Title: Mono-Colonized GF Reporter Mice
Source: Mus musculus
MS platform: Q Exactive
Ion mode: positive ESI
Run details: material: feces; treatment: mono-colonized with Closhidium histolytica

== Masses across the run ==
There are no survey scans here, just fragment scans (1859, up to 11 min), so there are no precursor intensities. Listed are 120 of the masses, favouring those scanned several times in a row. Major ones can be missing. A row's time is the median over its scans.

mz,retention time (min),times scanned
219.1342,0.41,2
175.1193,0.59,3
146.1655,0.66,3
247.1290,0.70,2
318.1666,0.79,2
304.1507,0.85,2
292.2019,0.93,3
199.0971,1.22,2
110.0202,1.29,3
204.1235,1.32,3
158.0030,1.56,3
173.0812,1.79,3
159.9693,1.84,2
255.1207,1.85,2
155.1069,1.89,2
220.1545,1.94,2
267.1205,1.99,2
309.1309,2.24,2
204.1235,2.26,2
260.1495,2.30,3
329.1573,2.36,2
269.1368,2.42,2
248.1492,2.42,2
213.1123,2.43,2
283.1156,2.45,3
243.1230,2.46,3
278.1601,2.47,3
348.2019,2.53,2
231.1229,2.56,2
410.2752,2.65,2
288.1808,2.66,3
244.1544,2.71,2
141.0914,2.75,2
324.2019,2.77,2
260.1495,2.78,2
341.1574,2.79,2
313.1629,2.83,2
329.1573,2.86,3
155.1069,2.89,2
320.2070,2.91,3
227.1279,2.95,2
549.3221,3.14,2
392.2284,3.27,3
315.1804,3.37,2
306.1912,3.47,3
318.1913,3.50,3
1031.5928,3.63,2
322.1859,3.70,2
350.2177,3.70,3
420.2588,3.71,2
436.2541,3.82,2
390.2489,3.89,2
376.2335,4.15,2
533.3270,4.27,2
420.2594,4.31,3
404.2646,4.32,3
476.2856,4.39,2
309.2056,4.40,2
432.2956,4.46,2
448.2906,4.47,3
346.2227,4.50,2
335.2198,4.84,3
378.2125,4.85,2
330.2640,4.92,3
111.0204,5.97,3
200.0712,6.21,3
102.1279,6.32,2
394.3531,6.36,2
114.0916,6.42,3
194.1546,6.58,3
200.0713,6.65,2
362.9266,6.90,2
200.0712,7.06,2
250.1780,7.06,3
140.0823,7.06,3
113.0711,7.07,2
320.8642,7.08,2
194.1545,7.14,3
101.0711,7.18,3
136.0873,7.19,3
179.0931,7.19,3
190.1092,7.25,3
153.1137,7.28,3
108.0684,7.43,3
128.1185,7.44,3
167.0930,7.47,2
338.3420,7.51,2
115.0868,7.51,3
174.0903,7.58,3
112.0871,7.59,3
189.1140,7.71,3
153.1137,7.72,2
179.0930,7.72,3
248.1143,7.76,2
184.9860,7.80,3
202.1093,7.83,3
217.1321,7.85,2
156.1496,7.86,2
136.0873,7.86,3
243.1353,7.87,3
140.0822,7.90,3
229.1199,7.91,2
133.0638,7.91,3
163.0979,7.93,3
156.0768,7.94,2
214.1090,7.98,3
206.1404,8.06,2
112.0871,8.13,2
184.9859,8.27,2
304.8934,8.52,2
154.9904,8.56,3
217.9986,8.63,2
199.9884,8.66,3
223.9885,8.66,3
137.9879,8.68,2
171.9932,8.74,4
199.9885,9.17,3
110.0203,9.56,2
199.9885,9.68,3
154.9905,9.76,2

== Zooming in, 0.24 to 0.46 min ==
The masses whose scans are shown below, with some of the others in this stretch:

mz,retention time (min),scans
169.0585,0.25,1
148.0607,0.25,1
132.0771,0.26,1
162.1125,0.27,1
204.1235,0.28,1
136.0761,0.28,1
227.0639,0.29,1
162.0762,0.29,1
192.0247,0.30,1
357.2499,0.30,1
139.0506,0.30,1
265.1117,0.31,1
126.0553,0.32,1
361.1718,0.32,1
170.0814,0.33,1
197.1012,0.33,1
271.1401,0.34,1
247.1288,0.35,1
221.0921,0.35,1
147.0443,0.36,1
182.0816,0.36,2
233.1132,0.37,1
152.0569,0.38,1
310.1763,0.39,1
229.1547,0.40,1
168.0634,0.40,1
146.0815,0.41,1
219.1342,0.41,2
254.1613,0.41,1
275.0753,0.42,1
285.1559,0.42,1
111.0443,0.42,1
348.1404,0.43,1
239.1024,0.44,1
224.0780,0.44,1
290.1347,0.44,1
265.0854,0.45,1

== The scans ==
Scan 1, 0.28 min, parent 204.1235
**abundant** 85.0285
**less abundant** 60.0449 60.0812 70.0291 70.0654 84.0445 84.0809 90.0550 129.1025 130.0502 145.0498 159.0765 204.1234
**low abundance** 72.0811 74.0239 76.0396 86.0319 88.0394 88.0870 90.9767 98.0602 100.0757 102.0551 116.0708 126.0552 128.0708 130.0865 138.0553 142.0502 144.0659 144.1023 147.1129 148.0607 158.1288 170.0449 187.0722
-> Composition C9H18NO4+; not identified further.
Peak assignments:
m/z 204.1234 C9H18NO4+ precursor
m/z 145.0498 C6H9O4+ (C3H9N lost)
m/z 142.0502 C6H8NO3+
m/z 138.0553 C7H8NO2+
m/z 130.0865 C6H12NO2+ (C3H6O2 lost)
m/z 130.0502 C5H8NO3+ (C4H10O lost)
m/z 116.0708 C5H10NO2+ (C4H8O2 lost)
m/z 102.0551 C4H8NO2+ (C5H10O2 lost)
m/z 90.0550 C3H8NO2+ (C6H10O2 lost)
m/z 85.0285 C4H5O2+ (C5H13NO2 lost)
m/z 84.0809 C5H10N+ (C4H8O4 lost)
m/z 84.0445 C4H6NO+ (C5H12O3 lost)
m/z 76.0396 C2H6NO2+ (C7H12O2 lost)
m/z 74.0239 C2H4NO2+ (C7H14O2 lost)
m/z 72.0811 C4H10N+ (C5H8O4 lost)
m/z 70.0654 C4H8N+ (C5H10O4 lost)
m/z 70.0291 C3H4NO+ (C6H14O3 lost)
m/z 60.0812 C3H10N+ (C6H8O4 lost)
m/z 60.0449 C2H6NO+ (C7H12O3 lost)

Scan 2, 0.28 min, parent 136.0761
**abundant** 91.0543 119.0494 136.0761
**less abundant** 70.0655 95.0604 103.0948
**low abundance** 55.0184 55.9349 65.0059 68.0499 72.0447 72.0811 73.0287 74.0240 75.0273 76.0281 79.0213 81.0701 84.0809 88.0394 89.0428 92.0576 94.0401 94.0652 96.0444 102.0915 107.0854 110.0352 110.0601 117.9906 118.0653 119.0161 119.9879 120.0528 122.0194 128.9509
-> Composition C8H10NO+; not identified further. Possibly formed in the source.
Peak assignments:
m/z 136.0761 C8H10NO+ precursor
m/z 119.0494 C8H7O+ (NH3 lost)
m/z 118.0653 C8H8N+ (H2O lost)
m/z 110.0601 C6H8NO+ (C2H2 lost)
m/z 96.0444 C5H6NO+ (C3H4 lost)
m/z 91.0543 C7H7+ (CH3NO lost)
m/z 72.0447 C3H6NO+ (C5H4 lost)
m/z 70.0655 C4H8N+ (C4H2O lost)
m/z 55.0184 C3H3O+ (C5H7N lost)

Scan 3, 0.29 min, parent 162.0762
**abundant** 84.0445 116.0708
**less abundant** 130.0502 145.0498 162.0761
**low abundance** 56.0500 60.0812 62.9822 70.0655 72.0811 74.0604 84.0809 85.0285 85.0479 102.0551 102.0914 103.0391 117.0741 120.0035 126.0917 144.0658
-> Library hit: Glutamic acid gamma methyl ester; C6H11NO4; [M+H]+; COC(=O)CCC(N)C(=O)O.
Peak assignments:
m/z 162.0761 C6H12NO4+ precursor
m/z 145.0498 C6H9O4+ (NH3 lost)
m/z 144.0658 C6H10NO3+ (H2O lost)
m/z 130.0502 C5H8NO3+ (CH4O lost)
m/z 116.0708 C5H10NO2+ (CH2O2 lost)
m/z 103.0391 C4H7O3+ (C2H5NO lost)
m/z 102.0551 C4H8NO2+ from *CCC(N)C(=O)O
m/z 85.0285 C4H5O2+ (C2H7NO2 lost)
m/z 84.0445 C4H6NO+ (C2H6O3 lost)
m/z 56.0500 C3H6N+ (C3H6O4 lost)

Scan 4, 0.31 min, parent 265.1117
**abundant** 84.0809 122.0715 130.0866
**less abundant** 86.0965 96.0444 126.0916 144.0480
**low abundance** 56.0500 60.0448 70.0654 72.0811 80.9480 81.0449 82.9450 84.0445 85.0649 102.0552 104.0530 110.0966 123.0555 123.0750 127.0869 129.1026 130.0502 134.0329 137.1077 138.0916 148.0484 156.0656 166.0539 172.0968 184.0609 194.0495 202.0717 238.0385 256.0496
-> Composition C12H17N4OS+; not identified further.
Peak assignments:
m/z 144.0480 C6H10NOS+ (C6H7N3 lost)
m/z 138.0916 C8H12NO+ (C4H5N3S lost)
m/z 137.1077 C8H13N2+ (C4H4N2OS lost)
m/z 126.0916 C7H12NO+ (C5H5N3S lost)
m/z 123.0555 C6H7N2O+ (C6H10N2S lost)
m/z 122.0715 C6H8N3+ (C6H9NOS lost)
m/z 96.0444 C5H6NO+ (C7H11N3S lost)
m/z 86.0965 C5H12N+ (C7H5N3OS lost)
m/z 85.0649 C5H9O+ (C7H8N4S lost)
m/z 84.0809 C5H10N+ (C7H7N3OS lost)
m/z 84.0445 C4H6NO+ (C8H11N3S lost)
m/z 72.0811 C4H10N+ (C8H7N3OS lost)
m/z 70.0654 C4H8N+ (C8H9N3OS lost)
m/z 60.0448 C2H6NO+
m/z 56.0500 C3H6N+

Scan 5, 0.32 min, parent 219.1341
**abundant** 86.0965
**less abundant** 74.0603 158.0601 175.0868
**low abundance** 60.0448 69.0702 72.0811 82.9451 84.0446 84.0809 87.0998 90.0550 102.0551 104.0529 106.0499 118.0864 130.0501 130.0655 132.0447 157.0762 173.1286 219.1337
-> C9H19N2O4+; most likely C9H18N2O4 as [M+H]+. No structure assigned. Class: Carboxylic acids and derivatives.
Candidates for C9H18N2O4 [M+H]+, with the chance of each:
Leu-Ser, CC(C)CC(N)C(=O)NC(CO)C(=O)O (0.14)
isoleucylserine, CCC(C)C(N)C(=O)NC(CO)C(=O)O (0.09)
CC(C)C(NC(=O)C(N)CCO)C(=O)O (in silico) (0.03)
none of these (0.74)
Peak assignments:
m/z 219.1337 C9H19N2O4+ precursor
m/z 130.0655 C9H8N+
m/z 90.0550 C3H8NO2+ (C6H11NO2 lost)
m/z 86.0965 C5H12N+ (C4H7NO4 lost)
m/z 84.0809 C5H10N+ (C4H9NO4 lost)
m/z 74.0603 C3H8NO+ (C6H11NO3 lost)
m/z 72.0811 C4H10N+ (C5H9NO4 lost)

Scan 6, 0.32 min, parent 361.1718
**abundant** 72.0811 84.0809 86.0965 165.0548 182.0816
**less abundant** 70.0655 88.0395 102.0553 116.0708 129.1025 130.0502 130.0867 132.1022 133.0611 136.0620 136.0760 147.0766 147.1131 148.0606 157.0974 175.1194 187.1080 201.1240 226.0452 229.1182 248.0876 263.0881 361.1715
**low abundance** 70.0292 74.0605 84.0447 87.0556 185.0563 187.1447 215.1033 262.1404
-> C14H25N4O7+; most likely C14H24N4O7 as [M+H]+. No structure assigned.
Peak assignments:
m/z 361.1715 C14H25N4O7+ precursor
m/z 263.0881 C9H15N2O7+ (C5H10N2 lost)
m/z 262.1404 C10H20N3O5+ (C4H5NO2 lost)
m/z 248.0876 C8H14N3O6+ (C6H11NO lost)
m/z 229.1182 C10H17N2O4+ (C4H8N2O3 lost)
m/z 215.1033 C9H15N2O4+ (C5H10N2O3 lost)
m/z 201.1240 C9H17N2O3+ (C5H8N2O4 lost)
m/z 187.1447 C9H19N2O2+ (C5H6N2O5 lost)
m/z 187.1080 C8H15N2O3+ (C6H10N2O4 lost)
m/z 185.0563 C7H9N2O4+ (C7H16N2O3 lost)
m/z 182.0816 C9H12NO3+ (C5H13N3O4 lost)
m/z 175.1194 C6H15N4O2+ (C8H10O5 lost)
m/z 165.0548 C9H9O3+ (C5H16N4O4 lost)
m/z 157.0974 C7H13N2O2+
m/z 148.0606 C5H10NO4+
m/z 147.1131 C6H15N2O2+
m/z 147.0766 C5H11N2O3+
m/z 136.0760 C8H10NO+
m/z 133.0611 C4H9N2O3+
m/z 132.1022 C6H14NO2+
m/z 130.0867 C6H12NO2+
m/z 130.0502 C5H8NO3+
m/z 129.1025 C6H13N2O+
m/z 116.0708 C5H10NO2+
m/z 102.0553 C4H8NO2+
m/z 88.0395 C3H6NO2+
m/z 87.0556 C3H7N2O+
m/z 86.0965 C5H12N+
m/z 84.0809 C5H10N+
m/z 84.0447 C4H6NO+
m/z 74.0605 C3H8NO+
m/z 72.0811 C4H10N+
m/z 70.0655 C4H8N+
m/z 70.0292 C3H4NO+

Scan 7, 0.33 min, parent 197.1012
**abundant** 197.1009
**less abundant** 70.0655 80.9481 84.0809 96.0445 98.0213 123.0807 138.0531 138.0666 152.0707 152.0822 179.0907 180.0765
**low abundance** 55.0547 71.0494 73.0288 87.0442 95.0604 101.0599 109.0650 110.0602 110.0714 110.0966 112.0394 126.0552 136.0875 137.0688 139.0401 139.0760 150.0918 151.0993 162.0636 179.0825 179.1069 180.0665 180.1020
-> C6H14N4NaO2+; most likely C6H14N4O2 as [M+Na]+. No structure assigned.
Candidates for C6H14N4O2 [M+Na]+, with the chance of each:
Arginine, NC(N)=NCCCC(N)C(=O)O (0.26)
Hexanedihydrazide, NNC(=O)CCCCC(=O)NN (0.07)
Isobutylidenediurea, CC(C)C(NC(N)=O)NC(N)=O (0.03)
none of these (0.64)
Peak assignments:
m/z 197.1009 C6H14N4NaO2+ precursor
m/z 179.0907 C6H12N4NaO+ (H2O lost)
m/z 138.0666 C6H8N3O+
m/z 138.0531 C5H9NNaO2+ (CH5N3 lost)
m/z 137.0688 C5H10N2NaO+ (CH4N2O lost)
m/z 112.0394 C5H6NO2+
m/z 110.0714 C5H8N3+
m/z 98.0213 C2H5NNaO2+ (C4H9N3 lost)
m/z 96.0445 C5H6NO+
m/z 95.0604 C5H7N2+
m/z 87.0442 C4H7O2+ (C2H7N4Na lost)
m/z 84.0809 C5H10N+ (CH4N3NaO2 lost)
m/z 73.0288 C3H5O2+ (C3H9N4Na lost)
m/z 71.0494 C4H7O+ (C2H7N4NaO lost)
m/z 70.0655 C4H8N+ (C2H6N3NaO2 lost)
m/z 55.0547 C4H7+ (C2H7N4NaO2 lost)

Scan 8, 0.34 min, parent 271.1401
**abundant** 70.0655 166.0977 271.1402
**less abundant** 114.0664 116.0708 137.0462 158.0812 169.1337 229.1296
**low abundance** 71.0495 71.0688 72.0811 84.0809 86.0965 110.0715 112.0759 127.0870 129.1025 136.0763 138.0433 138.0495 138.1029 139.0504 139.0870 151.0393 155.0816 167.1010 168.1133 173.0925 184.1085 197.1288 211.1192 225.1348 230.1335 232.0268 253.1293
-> [M+H]+ of C11H18N4O4; best candidate, uncertain: CC(=O)NC(CCCNc1nc(O)c(C)[nH]1)C(=O)O. Class: Carboxylic acids and derivatives.
Candidates for C11H18N4O4 [M+H]+, with the chance of each:
CC(=O)NC(CCCNc1nc(O)c(C)[nH]1)C(=O)O (0.53)
none of these (0.47)
Peak assignments:
m/z 271.1402 C11H19N4O4+ precursor
m/z 253.1293 C11H17N4O3+ (H2O lost)
m/z 229.1296 C9H17N4O3+ (C2H2O lost)
m/z 225.1348 C10H17N4O2+ (CH2O2 lost)
m/z 211.1192 C9H15N4O2+ (C2H4O2 lost)
m/z 197.1288 C10H17N2O2+ (CH2N2O2 lost)
m/z 184.1085 C8H14N3O2+ (C3H5NO2 lost)
m/z 173.0925 C7H13N2O3+ (C4H6N2O lost)
m/z 169.1337 C9H17N2O+ (C2H2N2O3 lost)
m/z 168.1133 C8H14N3O+ (C3H5NO3 lost)
m/z 166.0977 C8H12N3O+ (C3H7NO3 lost)
m/z 158.0812 C7H12NO3+ (C4H7N3O lost)
m/z 155.0816 C7H11N2O2+ (C4H8N2O2 lost)
m/z 151.0393 C8H7O3+ (C3H12N4O lost)
m/z 139.0870 C7H11N2O+ (C4H8N2O3 lost)
m/z 138.1029 C7H12N3+ (C4H7NO4 lost)
m/z 137.0462 C5H5N4O+ (C6H14O3 lost)
m/z 136.0763 C8H10NO+ (C3H9N3O3 lost)
m/z 129.1025 C6H13N2O+ (C5H6N2O3 lost)
m/z 127.0870 C6H11N2O+ (C5H8N2O3 lost)
m/z 116.0708 C5H10NO2+ (C6H9N3O2 lost)
m/z 114.0664 C4H8N3O+ (C7H11NO3 lost)
m/z 112.0759 C6H10NO+ (C5H9N3O3 lost)
m/z 110.0715 C5H8N3+ (C6H11NO4 lost)
m/z 86.0965 C5H12N+ (C6H7N3O4 lost)
m/z 84.0809 C5H10N+ (C6H9N3O4 lost)
m/z 72.0811 C4H10N+ (C7H9N3O4 lost)
m/z 71.0495 C4H7O+
m/z 70.0655 C4H8N+

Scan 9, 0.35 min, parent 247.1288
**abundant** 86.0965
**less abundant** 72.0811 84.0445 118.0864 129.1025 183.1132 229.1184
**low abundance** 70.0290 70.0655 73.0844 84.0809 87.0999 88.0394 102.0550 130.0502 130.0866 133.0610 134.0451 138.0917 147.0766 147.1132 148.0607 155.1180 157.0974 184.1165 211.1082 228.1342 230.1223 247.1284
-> Composition C10H19N2O5+; not identified further. Class: Carboxylic acids and derivatives.
Peak assignments:
m/z 247.1284 C10H19N2O5+ precursor
m/z 229.1184 C10H17N2O4+ (H2O lost)
m/z 183.1132 C9H15N2O2+ (CH2O2 + H2O lost)
m/z 129.1025 C6H13N2O+ (C4H6O4 lost)
m/z 118.0864 C5H12NO2+ (C5H7NO3 lost)
m/z 102.0550 C4H8NO2+ (C6H11NO3 lost)
m/z 86.0965 C5H12N+ (C5H7NO5 lost)
m/z 84.0809 C5H10N+ (C5H9NO5 lost)
m/z 84.0445 C4H6NO+ (C6H13NO4 lost)
m/z 72.0811 C4H10N+ (C6H9NO5 lost)

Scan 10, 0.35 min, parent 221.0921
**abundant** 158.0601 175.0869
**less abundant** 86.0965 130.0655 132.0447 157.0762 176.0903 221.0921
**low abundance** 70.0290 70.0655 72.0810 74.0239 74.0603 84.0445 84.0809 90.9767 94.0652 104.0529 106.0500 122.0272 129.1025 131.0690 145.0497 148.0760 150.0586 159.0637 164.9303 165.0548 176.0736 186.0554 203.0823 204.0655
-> [M+H]+ of C11H12N2O3; best candidate, uncertain: Oxindolylalanine, NC(CC1C(=O)Nc2ccccc21)C(=O)O.
Candidates for C11H12N2O3 [M+H]+, with the chance of each:
Oxindolylalanine, NC(CC1C(=O)Nc2ccccc21)C(=O)O (0.61)
O=C(O)C1CC2c3ccccc3NOC2N1 (0.04)
2-(3-amino-2-oxo-3,4-dihydro-1H-quinolin-4-yl)acetic acid, NC1C(=O)Nc2ccccc2C1CC(=O)O (0.04)
O=C(O)C1CC2(O)c3ccccc3NC2N1 (0.03)
none of these (0.28)
Peak assignments:
m/z 221.0921 C11H13N2O3+ precursor
m/z 204.0655 C11H10NO3+ (NH3 lost)
m/z 203.0823 C11H11N2O2+ (H2O lost)
m/z 175.0869 C10H11N2O+ (CH2O2 lost)
m/z 158.0601 C10H8NO+ (CH5NO2 lost)
m/z 157.0762 C10H9N2+ (CH2O2 + H2O lost)
m/z 132.0447 C8H6NO+ (C3H7NO2 lost)
m/z 130.0655 C9H8N+ (C2H5NO3 lost)
m/z 74.0603 C3H8NO+ (C8H5NO2 lost)
m/z 70.0655 C4H8N+ (C7H5NO3 lost)

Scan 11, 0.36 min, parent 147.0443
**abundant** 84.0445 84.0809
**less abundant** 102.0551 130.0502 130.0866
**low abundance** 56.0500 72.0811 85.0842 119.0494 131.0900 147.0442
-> By mass alone: 84.0809 C5H10N+, 84.0445 C4H6NO+, 72.0811 C4H10N+. Possible markers: 84.0809 (lysine or pipecolate immonium), 84.0445 (glutamate or glutamine fragment).

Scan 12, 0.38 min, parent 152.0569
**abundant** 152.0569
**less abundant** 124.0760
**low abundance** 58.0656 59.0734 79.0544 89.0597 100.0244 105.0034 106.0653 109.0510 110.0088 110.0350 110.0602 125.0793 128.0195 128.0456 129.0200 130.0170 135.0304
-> Best ion formula, uncertain: C5H6N5O+.

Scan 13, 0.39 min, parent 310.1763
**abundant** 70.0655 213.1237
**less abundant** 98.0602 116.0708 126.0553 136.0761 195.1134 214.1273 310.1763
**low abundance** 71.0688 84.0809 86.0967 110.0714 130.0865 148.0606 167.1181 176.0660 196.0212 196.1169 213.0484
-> Likely Pro-Pro-Pro, O=C(O)C1CCCN1C(=O)C1CCCN1C(=O)C1CCCN1 or a close isomer (C15H23N3O4, [M+H]+).
Peak assignments:
m/z 310.1763 C15H24N3O4+ precursor
m/z 213.1237 C10H17N2O3+ (C5H7NO lost)
m/z 195.1134 C10H15N2O2+ (C5H9NO2 lost)
m/z 167.1181 C9H15N2O+ (C6H9NO3 lost)
m/z 136.0761 C8H10NO+ (C7H14N2O3 lost)
m/z 126.0553 C6H8NO2+ (C9H16N2O2 lost)
m/z 116.0708 C5H10NO2+ (C10H14N2O2 lost)
m/z 98.0602 C5H8NO+
m/z 86.0967 C5H12N+
m/z 84.0809 C5H10N+
m/z 70.0655 C4H8N+

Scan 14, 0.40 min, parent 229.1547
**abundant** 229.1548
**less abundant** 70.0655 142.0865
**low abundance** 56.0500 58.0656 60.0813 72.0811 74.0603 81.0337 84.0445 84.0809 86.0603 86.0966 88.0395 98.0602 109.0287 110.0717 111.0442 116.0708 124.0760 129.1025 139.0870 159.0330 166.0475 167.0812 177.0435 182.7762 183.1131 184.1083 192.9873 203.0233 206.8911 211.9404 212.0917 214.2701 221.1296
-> Best ion formula, uncertain: C11H21N2O3+.
Peak assignments:
m/z 229.1548 C11H21N2O3+ precursor
m/z 183.1131 C9H15N2O2+ (C2H6O lost)
m/z 167.0812 C8H11N2O2+
m/z 142.0865 C7H12NO2+ (C4H9NO lost)
m/z 139.0870 C7H11N2O+ (C4H10O2 lost)
m/z 129.1025 C6H13N2O+ (C5H8O2 lost)
m/z 124.0760 C7H10NO+ (C4H11NO2 lost)
m/z 116.0708 C5H10NO2+ (C6H11NO lost)
m/z 111.0442 C6H7O2+ (C5H14N2O lost)
m/z 109.0287 C6H5O2+
m/z 98.0602 C5H8NO+ (C6H13NO2 lost)
m/z 88.0395 C3H6NO2+ (C8H15NO lost)
m/z 86.0966 C5H12N+ (C6H9NO3 lost)
m/z 86.0603 C4H8NO+ (C7H13NO2 lost)
m/z 84.0809 C5H10N+ (C6H11NO3 lost)
m/z 84.0445 C4H6NO+ (C7H15NO2 lost)
m/z 81.0337 C5H5O+ (C6H16N2O2 lost)
m/z 74.0603 C3H8NO+ (C8H13NO2 lost)
m/z 72.0811 C4H10N+ (C7H11NO3 lost)
m/z 70.0655 C4H8N+ (C7H13NO3 lost)
m/z 60.0813 C3H10N+ (C8H11NO3 lost)
m/z 58.0656 C3H8N+ (C8H13NO3 lost)
m/z 56.0500 C3H6N+ (C8H15NO3 lost)

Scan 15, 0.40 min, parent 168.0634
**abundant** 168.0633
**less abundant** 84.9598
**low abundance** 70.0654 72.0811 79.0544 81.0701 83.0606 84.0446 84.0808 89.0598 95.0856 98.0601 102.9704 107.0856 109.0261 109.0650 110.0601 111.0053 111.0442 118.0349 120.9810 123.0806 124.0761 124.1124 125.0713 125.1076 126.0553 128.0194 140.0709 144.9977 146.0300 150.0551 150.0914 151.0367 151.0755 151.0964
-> Composition C6H11NNaO3+; not identified further. Another ion of the same compound would help confirm this.

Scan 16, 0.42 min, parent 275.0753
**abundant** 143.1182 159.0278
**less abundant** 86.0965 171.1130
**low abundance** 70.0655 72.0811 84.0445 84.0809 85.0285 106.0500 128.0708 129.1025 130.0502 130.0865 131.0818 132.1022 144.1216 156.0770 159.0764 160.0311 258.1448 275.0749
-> [M+Na]+ of C10H12N4O4, probably Deoxyinosine, O=c1[nH]cnc2c1ncn2C1CC(O)C(CO)O1.

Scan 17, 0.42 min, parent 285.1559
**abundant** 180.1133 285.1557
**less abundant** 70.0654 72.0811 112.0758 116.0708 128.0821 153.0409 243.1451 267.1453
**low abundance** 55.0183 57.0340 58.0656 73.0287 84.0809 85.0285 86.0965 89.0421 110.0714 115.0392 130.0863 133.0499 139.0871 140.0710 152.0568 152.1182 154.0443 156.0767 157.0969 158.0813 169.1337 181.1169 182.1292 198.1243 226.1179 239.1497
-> C12H21N4O4+; most likely C12H20N4O4 as [M+H]+. No structure assigned.
Peak assignments:
m/z 285.1557 C12H21N4O4+ precursor
m/z 267.1453 C12H19N4O3+ (H2O lost)
m/z 243.1451 C10H19N4O3+ (C2H2O lost)
m/z 239.1497 C11H19N4O2+ (CH2O2 lost)
m/z 198.1243 C9H16N3O2+ (C3H5NO2 lost)
m/z 182.1292 C9H16N3O+ (C3H5NO3 lost)
m/z 180.1133 C9H14N3O+ (C3H7NO3 lost)
m/z 169.1337 C9H17N2O+ (C3H4N2O3 lost)
m/z 158.0813 C7H12NO3+ (C5H9N3O lost)
m/z 156.0767 C6H10N3O2+ (C6H11NO2 lost)
m/z 153.0409 C5H5N4O2+ (C7H16O2 lost)
m/z 152.1182 C8H14N3+ (C4H7NO4 lost)
m/z 140.0710 C7H10NO2+ (C5H11N3O2 lost)
m/z 139.0871 C7H11N2O+ (C5H10N2O3 lost)
m/z 133.0499 C5H9O4+ (C7H12N4 lost)
m/z 128.0821 C5H10N3O+ (C7H11NO3 lost)
m/z 116.0708 C5H10NO2+ (C7H11N3O2 lost)
m/z 115.0392 C5H7O3+ (C7H14N4O lost)
m/z 112.0758 C6H10NO+ (C6H11N3O3 lost)
m/z 110.0714 C5H8N3+ (C7H13NO4 lost)
m/z 86.0965 C5H12N+ (C7H9N3O4 lost)
m/z 85.0285 C4H5O2+
m/z 84.0809 C5H10N+
m/z 72.0811 C4H10N+
m/z 70.0654 C4H8N+
m/z 58.0656 C3H8N+
m/z 57.0340 C3H5O+
m/z 55.0183 C3H3O+

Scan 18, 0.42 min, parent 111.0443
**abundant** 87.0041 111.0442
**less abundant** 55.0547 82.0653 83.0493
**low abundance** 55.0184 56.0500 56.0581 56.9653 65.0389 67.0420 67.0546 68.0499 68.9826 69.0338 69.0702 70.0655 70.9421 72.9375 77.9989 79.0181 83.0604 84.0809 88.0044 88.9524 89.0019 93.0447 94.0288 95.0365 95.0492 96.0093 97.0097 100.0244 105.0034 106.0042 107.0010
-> C6H7O2+; most likely C6H6O2 as [M+H]+. No structure assigned.

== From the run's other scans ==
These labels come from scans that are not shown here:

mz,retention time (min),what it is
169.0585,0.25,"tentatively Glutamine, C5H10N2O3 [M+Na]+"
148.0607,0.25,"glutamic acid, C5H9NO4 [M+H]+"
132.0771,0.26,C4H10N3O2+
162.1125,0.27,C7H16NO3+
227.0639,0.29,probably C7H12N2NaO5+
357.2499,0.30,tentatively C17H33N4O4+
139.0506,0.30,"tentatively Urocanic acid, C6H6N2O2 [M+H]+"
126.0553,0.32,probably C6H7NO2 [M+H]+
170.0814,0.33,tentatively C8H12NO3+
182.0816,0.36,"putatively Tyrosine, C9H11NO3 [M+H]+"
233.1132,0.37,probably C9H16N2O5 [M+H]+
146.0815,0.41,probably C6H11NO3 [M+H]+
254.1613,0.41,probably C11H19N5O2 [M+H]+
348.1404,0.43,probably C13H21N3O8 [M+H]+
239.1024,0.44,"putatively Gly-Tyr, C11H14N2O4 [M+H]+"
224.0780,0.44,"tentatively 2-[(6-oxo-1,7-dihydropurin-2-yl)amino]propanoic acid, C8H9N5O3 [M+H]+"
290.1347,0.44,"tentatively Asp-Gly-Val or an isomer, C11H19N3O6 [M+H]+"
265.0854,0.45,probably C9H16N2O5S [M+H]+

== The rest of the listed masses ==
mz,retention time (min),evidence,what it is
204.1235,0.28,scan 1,C9H18NO4+
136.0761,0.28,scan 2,C8H10NO+
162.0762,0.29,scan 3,"putatively Glutamic acid gamma methyl ester, C6H11NO4 [M+H]+"
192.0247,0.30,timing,probably [M+2Na-H]+ of the molecule that gives 148.0607 (glutamic acid)
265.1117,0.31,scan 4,C12H17N4OS+
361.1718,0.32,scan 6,probably C14H24N4O7 [M+H]+
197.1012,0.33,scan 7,probably C6H14N4O2 [M+Na]+
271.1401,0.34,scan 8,"tentatively CC(=O)NC(CCCNc1nc(O)c(C)[nH]1)C(=O)O, C11H18N4O4 [M+H]+"
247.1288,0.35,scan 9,C10H19N2O5+
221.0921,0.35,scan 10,"tentatively Oxindolylalanine, C11H12N2O3 [M+H]+"
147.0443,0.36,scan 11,unlabelled
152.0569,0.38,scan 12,tentatively C5H6N5O+
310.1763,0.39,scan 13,"likely Pro-Pro-Pro or an isomer, C15H23N3O4 [M+H]+"
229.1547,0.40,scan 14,tentatively C11H21N2O3+
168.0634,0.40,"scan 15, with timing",probably [M+Na]+ of the molecule that gives 146.0815 (C6H11NO3)
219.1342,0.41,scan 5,probably C9H18N2O4 [M+H]+
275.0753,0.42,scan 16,"likely Deoxyinosine, C10H12N4O4 [M+Na]+"
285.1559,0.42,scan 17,probably C12H20N4O4 [M+H]+
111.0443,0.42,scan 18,probably C6H6O2 [M+H]+

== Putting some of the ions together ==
- At 0.25 min, 2 masses probably come from one molecule, glutamic acid (C5H9NO4): 148.0607 [M+H]+ and 192.0247 [M+2Na-H]+.
- At 0.41 min, 2 masses probably come from one molecule, C6H11NO3: 146.0815 [M+H]+ and 168.0634 [M+Na]+.